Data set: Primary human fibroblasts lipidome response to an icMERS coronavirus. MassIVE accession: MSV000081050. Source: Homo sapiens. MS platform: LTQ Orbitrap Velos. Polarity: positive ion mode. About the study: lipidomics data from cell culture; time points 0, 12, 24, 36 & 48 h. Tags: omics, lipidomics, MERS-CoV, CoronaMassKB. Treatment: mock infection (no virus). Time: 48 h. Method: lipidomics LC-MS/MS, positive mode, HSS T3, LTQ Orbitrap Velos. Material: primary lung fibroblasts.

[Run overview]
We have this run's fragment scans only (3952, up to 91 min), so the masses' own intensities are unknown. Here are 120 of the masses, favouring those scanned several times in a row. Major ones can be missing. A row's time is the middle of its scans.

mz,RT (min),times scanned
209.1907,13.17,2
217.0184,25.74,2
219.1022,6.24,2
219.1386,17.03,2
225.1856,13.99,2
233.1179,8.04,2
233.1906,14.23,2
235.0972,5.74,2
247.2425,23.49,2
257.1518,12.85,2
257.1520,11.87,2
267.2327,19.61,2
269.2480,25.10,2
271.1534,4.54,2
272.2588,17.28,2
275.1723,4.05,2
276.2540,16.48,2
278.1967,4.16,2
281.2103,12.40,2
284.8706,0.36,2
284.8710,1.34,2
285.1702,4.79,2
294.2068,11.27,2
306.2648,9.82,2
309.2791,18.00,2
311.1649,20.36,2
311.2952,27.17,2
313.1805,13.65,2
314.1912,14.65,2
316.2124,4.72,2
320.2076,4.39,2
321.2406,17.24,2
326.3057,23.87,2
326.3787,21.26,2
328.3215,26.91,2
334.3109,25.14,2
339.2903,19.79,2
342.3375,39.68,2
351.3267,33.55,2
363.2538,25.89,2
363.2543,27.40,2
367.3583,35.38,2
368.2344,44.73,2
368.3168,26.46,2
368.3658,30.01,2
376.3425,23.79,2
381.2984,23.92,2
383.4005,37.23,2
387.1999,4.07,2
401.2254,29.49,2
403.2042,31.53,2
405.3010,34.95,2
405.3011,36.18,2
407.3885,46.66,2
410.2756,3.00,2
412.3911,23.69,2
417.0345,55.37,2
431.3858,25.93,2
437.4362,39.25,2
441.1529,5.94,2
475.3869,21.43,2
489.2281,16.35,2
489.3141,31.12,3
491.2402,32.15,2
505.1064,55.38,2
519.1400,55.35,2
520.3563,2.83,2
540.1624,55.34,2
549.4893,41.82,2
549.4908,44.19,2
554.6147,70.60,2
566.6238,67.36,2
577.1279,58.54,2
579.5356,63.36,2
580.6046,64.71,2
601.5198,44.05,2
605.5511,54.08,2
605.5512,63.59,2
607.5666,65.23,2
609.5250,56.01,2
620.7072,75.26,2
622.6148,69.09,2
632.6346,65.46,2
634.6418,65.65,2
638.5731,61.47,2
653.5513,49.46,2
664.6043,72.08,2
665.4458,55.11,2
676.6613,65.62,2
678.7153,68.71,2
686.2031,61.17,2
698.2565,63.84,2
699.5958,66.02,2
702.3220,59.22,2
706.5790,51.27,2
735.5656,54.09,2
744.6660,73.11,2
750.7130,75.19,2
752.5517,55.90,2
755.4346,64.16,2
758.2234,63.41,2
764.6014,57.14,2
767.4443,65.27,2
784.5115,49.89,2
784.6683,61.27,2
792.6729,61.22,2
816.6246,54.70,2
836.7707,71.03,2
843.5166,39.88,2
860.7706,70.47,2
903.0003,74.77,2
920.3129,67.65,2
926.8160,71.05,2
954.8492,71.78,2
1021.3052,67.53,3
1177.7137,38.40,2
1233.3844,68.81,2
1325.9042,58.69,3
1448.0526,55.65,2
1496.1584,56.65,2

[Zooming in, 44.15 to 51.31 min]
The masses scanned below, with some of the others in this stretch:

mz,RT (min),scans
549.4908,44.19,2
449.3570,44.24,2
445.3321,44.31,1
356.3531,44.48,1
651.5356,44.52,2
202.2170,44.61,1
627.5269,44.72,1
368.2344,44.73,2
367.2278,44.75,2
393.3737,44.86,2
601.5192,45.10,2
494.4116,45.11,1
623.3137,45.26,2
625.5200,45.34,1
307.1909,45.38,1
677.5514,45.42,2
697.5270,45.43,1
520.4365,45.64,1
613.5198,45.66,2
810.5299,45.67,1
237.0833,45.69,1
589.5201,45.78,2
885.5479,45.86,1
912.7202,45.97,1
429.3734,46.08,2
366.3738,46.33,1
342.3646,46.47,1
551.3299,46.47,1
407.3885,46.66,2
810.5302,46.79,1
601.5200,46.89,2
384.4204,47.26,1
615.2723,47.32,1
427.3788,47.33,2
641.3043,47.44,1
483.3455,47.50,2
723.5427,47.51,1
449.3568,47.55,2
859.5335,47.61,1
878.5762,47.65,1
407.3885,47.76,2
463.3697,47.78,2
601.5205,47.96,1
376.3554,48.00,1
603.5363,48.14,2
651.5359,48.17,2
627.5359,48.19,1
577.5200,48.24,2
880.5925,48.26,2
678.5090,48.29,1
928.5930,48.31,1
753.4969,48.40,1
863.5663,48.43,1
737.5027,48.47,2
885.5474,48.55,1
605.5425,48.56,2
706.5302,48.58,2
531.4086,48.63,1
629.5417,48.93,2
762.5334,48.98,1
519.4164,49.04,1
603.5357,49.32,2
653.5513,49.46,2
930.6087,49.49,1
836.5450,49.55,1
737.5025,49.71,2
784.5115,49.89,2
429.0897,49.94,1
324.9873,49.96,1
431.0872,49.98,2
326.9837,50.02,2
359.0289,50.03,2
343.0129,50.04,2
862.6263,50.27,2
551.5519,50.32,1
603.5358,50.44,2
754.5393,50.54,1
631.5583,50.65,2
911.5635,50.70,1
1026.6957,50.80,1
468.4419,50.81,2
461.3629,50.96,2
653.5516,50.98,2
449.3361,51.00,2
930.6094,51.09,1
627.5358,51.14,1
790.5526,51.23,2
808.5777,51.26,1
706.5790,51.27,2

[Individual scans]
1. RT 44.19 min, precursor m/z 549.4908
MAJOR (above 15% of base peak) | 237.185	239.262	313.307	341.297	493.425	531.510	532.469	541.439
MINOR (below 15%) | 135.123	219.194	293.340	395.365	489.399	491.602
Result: Tentative composition C35H65O4+. This scan alone may not settle the call. Much of the strong signal is not assigned to this ion.

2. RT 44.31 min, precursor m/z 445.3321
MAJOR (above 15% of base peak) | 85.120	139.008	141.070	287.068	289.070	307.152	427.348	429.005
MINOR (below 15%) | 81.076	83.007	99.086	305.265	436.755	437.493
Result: Tentative composition C28H45O4+. Much of the strong signal is not assigned to this ion.

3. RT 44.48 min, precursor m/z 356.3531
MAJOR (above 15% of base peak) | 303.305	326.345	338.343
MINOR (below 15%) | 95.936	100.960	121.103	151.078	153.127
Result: Ion formula C22H46NO2+; adduct and structure open.
Fragment ions:
  153.127 C10H17O+
  303.305 C22H39+ (2 H2O + NH3 lost)
  338.343 C22H44NO+ (H2O lost)
Candidates for C22H45NO2 [M+H]+, with the chance of each:
  6-(hexadecylamino)hexanoic acid, CCCCCCCCCCCCCCCCNCCCCCC(=O)O (0.12)
  Arachidoyl Ethanolamide, CCCCCCCCCCCCCCCCCCCC(=O)NCCO (0.03)
  other (0.85)

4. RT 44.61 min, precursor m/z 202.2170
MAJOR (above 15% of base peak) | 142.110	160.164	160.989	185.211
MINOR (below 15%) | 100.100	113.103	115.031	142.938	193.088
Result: Tentative composition C12H28NO+. Much of the strong signal is not assigned to this ion.

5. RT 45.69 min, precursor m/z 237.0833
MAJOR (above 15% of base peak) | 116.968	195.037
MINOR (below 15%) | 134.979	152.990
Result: Likely inorganic or metal-containing ion.

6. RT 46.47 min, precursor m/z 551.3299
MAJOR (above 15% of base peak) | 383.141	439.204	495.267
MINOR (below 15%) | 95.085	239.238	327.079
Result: [M+H]+ of C34H47O4P; a weak lead is bis(2,4-ditert-butylphenyl) phenyl phosphate, CC(C)(C)c1ccc(OP(=O)(Oc2ccccc2)Oc2ccc(C(C)(C)C)cc2C(C)(C)C)c(C(C)(C)C)c1 or something close to it.
Fragment ions:
  383.141 C22H24O4P+
  439.204 C26H32O4P+
  495.267 C30H40O4P+ (C4H8 lost)
Candidates for C34H47O4P [M+H]+, with the chance of each:
  bis(2,4-ditert-butylphenyl) phenyl phosphate, CC(C)(C)c1ccc(OP(=O)(Oc2ccccc2)Oc2ccc(C(C)(C)C)cc2C(C)(C)C)c(C(C)(C)C)c1 (0.33)
  other (0.67)

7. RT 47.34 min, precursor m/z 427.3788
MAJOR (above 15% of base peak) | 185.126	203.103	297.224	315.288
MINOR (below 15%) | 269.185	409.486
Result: Tentative composition C26H51O4+. This scan alone may not settle the call.

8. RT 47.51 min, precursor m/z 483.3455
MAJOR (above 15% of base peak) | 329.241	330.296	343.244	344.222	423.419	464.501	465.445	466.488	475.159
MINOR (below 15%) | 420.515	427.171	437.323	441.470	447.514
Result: Ion formula C29H48NaO4+; adduct and structure open. This scan alone may not settle the call.

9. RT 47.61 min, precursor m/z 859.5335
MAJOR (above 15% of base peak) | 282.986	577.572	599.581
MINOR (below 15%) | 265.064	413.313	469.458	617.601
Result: Likely the lipid PI 34:1 (C43H81O13P, [M+Na]+). This scan alone may not settle the call.
Fragment ions:
  577.572 C42H73+

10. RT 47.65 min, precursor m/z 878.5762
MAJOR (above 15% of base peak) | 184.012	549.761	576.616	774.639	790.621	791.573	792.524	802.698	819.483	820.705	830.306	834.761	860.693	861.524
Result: Tentative composition C45H85NO13P+.

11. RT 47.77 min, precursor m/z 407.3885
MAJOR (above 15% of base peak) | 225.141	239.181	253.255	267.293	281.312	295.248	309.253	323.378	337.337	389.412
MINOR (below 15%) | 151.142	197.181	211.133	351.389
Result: Ion formula C27H51O2+; adduct and structure open. This scan alone may not settle the call. Much of the strong signal is not assigned to this ion.

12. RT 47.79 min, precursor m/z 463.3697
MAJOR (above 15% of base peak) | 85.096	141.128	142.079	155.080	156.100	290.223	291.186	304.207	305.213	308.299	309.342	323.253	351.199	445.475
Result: Fragments with one fitting formula: 141.128 C9H17O+.

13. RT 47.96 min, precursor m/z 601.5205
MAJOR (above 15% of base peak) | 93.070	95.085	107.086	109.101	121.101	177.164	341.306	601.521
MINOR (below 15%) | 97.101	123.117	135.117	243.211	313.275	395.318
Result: Tentative composition C39H69O4+.
Fragment ions:
  93.070 C7H9+
  95.085 C7H11+
  97.101 C7H13+
  107.086 C8H11+
  109.101 C8H13+
  121.101 C9H13+
  123.117 C9H15+
  135.117 C10H15+
  177.164 C13H21+
  243.211 C18H27+
  313.275 C19H37O3+
  341.306 C21H41O3+
  395.318 C24H43O4+
  601.521 C39H69O4+ (precursor)

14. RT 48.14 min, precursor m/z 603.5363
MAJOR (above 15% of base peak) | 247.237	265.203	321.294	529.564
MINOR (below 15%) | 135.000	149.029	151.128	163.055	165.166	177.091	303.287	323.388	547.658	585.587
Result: Tentative composition C39H71O4+. Much of the strong signal is not assigned to this ion.

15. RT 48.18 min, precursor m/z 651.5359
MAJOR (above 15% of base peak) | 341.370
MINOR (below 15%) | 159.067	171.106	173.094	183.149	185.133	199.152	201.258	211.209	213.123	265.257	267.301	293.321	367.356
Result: Tentative composition C43H71O4+. Much of the strong signal is not assigned to this ion.

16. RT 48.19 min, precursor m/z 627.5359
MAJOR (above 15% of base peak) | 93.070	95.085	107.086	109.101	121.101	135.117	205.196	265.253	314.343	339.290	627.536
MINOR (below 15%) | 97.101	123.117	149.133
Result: Likely formula C41H72O5 ([M+H-H2O]+, ion C41H71O4+). Class: Glycerolipids.
Fragment ions:
  93.070 C7H9+
  95.085 C7H11+
  97.101 C7H13+
  107.086 C8H11+
  109.101 C8H13+
  121.101 C9H13+
  123.117 C9H15+
  135.117 C10H15+
  149.133 C11H17+
  205.196 C15H25+
  265.253 C18H33O+
  339.290 C21H39O3+
  627.536 C41H71O4+ (precursor)

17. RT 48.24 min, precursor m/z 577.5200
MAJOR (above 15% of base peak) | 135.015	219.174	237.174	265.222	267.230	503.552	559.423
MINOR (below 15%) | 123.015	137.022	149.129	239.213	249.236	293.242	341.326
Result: Tentative composition C37H69O4+.

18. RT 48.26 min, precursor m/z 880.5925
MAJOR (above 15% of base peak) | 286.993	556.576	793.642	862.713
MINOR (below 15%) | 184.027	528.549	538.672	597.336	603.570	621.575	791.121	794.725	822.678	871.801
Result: Tentative composition C45H87NO13P+. Another ion of the same compound would help confirm this.

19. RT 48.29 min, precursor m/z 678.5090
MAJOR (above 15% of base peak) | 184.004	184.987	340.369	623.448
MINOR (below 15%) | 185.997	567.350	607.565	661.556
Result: Ion formula C36H73NO8P+; adduct and structure open.

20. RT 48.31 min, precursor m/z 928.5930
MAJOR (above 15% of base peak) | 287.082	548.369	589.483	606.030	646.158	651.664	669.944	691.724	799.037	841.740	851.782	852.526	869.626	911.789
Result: Tentative composition C49H87NO13P+. Much of the strong signal is not assigned to this ion.

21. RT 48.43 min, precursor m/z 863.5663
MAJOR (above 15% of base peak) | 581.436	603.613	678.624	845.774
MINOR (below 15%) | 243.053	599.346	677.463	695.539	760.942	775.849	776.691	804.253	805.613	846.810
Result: Tentative composition C45H84O13P+. Another ion of the same compound would help confirm this.

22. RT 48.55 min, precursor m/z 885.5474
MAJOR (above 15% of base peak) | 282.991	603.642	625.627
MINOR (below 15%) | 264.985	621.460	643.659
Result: Tentative composition C45H83NaO13P+. This scan alone may not settle the call.

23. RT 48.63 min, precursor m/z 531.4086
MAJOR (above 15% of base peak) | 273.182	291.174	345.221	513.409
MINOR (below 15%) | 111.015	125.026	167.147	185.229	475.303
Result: Tentative composition C30H59O5S+. This scan alone may not settle the call. Much of the strong signal is not assigned to this ion.

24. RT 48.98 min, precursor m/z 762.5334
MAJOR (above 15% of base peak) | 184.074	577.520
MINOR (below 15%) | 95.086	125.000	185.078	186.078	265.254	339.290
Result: Likely formula C40H76NO10P ([M+H]+, ion C40H77NO10P+). Class: Glycerophospholipids.
Fragment ions:
  184.074 C5H15NO4P+
  577.520 C37H69O4+

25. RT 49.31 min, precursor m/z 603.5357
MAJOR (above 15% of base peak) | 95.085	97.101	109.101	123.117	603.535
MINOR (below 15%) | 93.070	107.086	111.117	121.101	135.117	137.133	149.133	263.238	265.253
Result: Likely formula C39H72O5 ([M+H-H2O]+, ion C39H71O4+). Class: Glycerolipids.
Fragment ions:
  93.070 C7H9+
  95.085 C7H11+
  97.101 C7H13+
  107.086 C8H11+
  109.101 C8H13+
  111.117 C8H15+
  121.101 C9H13+
  123.117 C9H15+
  135.117 C10H15+
  137.133 C10H17+
  149.133 C11H17+
  263.238 C18H31O+
  265.253 C18H33O+
  603.535 C39H71O4+ (precursor)

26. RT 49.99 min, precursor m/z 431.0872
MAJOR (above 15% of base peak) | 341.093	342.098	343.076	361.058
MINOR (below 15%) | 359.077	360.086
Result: Candidate ion formulas, none certain: C15H19N4O9S+, score 0.67. Top candidate: [M+H]+ of C15H18N4O9S. Under C15H19N4O9S+: peaks explained: 360.086 C13H18N3O7S+, 343.076 C13H15N2O9+, 341.093 C13H17N4O5S+.

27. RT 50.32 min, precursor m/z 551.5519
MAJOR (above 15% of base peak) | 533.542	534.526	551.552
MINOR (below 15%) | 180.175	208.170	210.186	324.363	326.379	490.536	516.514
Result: Ion formula C35H71N2O2+; adduct and structure open.
Fragment ions:
  208.170 C13H22NO+
  210.186 C13H24NO+
  490.536 C34H68N+ (CH3NO2 lost)
  533.542 C35H69N2O+ (H2O lost)
  534.526 C35H68NO2+ (NH3 lost)
  551.552 C35H71N2O2+ (precursor)

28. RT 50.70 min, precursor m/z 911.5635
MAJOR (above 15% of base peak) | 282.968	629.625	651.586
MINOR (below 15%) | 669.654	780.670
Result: Likely formula C47H85O13P ([M+Na]+, ion C47H85NaO13P+). This scan alone may not settle the call.

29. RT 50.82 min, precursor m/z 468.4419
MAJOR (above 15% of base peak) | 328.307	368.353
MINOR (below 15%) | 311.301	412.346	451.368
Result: Tentative composition C29H58NO3+.
Fragment ions:
  368.353 C23H46NO2+

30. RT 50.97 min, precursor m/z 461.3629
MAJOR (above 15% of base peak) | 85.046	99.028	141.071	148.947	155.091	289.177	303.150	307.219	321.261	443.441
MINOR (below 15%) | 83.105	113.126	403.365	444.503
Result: Tentative composition C29H49O4+. This scan alone may not settle the call. Much of the strong signal is not assigned to this ion.

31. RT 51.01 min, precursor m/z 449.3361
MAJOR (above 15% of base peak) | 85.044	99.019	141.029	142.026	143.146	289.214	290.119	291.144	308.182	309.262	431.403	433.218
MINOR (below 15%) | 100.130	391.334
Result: Fragments with one fitting formula: 141.029 C5H5N2O3+, 99.019 C3H3N2O2+.

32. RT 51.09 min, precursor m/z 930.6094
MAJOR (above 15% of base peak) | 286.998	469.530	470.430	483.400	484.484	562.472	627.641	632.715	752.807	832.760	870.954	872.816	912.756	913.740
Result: Tentatively the lipid PI 40:5 (C49H85O13P, [M+NH4]+). Much of the strong signal is not assigned to this ion.

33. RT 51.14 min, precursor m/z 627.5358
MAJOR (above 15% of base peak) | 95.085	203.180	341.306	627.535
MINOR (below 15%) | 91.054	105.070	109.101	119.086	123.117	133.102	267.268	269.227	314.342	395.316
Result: Tentative composition C41H71O4+.
Fragment ions:
  91.054 C7H7+
  95.085 C7H11+
  105.070 C8H9+
  109.101 C8H13+
  119.086 C9H11+
  123.117 C9H15+
  133.102 C10H13+
  203.180 C15H23+
  267.268 C18H35O+
  269.227 C20H29+
  341.306 C21H41O3+
  395.316 C24H43O4+
  627.535 C41H71O4+ (precursor)

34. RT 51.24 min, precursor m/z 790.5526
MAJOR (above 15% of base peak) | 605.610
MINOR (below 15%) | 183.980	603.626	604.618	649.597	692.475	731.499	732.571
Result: Tentatively the lipid PS 36:2 (C42H78NO10P, [M+H]+). What was isolated is the M+2 isotope of that ion.

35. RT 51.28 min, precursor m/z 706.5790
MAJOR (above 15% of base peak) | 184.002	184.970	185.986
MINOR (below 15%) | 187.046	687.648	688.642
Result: Ion formula C39H81NO7P+; adduct and structure open. This scan alone may not settle the call.

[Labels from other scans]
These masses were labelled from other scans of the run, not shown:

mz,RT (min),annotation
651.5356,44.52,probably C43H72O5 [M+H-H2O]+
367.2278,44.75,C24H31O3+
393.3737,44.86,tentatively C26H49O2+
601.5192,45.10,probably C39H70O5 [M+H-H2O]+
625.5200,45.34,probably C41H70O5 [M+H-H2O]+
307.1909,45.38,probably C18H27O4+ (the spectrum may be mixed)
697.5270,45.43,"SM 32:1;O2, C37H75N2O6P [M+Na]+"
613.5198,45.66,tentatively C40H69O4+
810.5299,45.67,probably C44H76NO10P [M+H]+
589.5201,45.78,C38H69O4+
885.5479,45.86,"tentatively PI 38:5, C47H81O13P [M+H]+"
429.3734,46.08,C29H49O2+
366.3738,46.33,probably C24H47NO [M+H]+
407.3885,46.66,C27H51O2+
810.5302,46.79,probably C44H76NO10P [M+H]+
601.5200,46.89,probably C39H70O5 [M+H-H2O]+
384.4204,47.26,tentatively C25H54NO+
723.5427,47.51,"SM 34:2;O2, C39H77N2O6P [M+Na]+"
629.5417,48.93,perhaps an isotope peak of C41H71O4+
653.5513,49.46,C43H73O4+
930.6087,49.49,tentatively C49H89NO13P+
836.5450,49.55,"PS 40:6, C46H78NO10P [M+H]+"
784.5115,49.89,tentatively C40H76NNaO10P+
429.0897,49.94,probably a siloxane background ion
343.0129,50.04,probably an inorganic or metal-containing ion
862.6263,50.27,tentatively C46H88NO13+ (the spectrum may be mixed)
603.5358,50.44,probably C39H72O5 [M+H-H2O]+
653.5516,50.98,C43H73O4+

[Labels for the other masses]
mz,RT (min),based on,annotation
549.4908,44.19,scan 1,tentatively C35H65O4+ (the spectrum may be mixed)
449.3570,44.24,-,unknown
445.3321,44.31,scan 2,tentatively C28H45O4+ (the spectrum may be mixed)
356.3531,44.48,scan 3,C22H46NO2+
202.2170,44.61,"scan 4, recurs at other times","tentatively C12H28NO+ (the spectrum may be mixed) (perhaps background, or a peak's tail)"
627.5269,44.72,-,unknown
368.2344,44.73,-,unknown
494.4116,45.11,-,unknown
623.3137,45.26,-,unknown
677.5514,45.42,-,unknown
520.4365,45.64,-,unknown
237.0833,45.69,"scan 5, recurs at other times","probably an inorganic or metal-containing ion (perhaps background, or a peak's tail)"
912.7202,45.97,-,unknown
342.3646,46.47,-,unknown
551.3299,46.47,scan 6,"tentatively bis(2,4-ditert-butylphenyl) phenyl phosphate or an isomer, C34H47O4P [M+H]+, usually a lab contaminant"
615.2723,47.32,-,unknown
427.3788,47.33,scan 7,tentatively C26H51O4+
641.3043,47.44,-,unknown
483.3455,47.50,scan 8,probably C29H48NaO4+
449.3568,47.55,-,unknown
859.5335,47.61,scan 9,"likely PI 34:1, C43H81O13P [M+Na]+"
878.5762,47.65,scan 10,tentatively C45H85NO13P+
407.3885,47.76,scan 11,probably C27H51O2+ (the spectrum may be mixed)
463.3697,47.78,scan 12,unknown
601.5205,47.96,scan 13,tentatively C39H69O4+
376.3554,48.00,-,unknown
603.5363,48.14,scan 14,tentatively C39H71O4+ (the spectrum may be mixed)
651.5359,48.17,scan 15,tentatively C43H71O4+ (the spectrum may be mixed)
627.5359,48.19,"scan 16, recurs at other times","probably C41H72O5 [M+H-H2O]+ (perhaps background, or a peak's tail)"
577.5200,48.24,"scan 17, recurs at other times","tentatively C37H69O4+ (perhaps background, or a peak's tail)"
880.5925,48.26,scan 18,tentatively C45H87NO13P+
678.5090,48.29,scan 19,probably C36H73NO8P+
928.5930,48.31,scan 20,tentatively C49H87NO13P+ (the spectrum may be mixed)
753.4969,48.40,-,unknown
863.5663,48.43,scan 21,tentatively C45H84O13P+
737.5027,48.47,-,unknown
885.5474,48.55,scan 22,tentatively C45H83NaO13P+
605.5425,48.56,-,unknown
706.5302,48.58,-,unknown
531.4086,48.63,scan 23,tentatively C30H59O5S+ (the spectrum may be mixed)
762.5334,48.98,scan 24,probably C40H76NO10P [M+H]+
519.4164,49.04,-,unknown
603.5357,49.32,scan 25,probably C39H72O5 [M+H-H2O]+
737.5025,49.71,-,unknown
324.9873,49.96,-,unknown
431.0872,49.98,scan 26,unknown
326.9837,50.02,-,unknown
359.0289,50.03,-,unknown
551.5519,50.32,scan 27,C35H71N2O2+
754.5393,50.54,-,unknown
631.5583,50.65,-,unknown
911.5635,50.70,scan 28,probably C47H85O13P [M+Na]+
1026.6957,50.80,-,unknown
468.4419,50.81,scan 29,tentatively C29H58NO3+
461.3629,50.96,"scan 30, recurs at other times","tentatively C29H49O4+ (the spectrum may be mixed) (perhaps background, or a peak's tail)"
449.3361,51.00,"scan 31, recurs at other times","unknown (perhaps background, or a peak's tail)"
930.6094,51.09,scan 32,"tentatively PI 40:5, C49H85O13P [M+NH4]+ (the spectrum may be mixed)"
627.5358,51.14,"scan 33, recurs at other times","tentatively C41H71O4+ (perhaps background, or a peak's tail)"
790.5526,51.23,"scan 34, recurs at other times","perhaps an isotope peak of C42H79NO10P+ (perhaps background, or a peak's tail)"
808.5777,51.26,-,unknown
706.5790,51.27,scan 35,probably C39H81NO7P+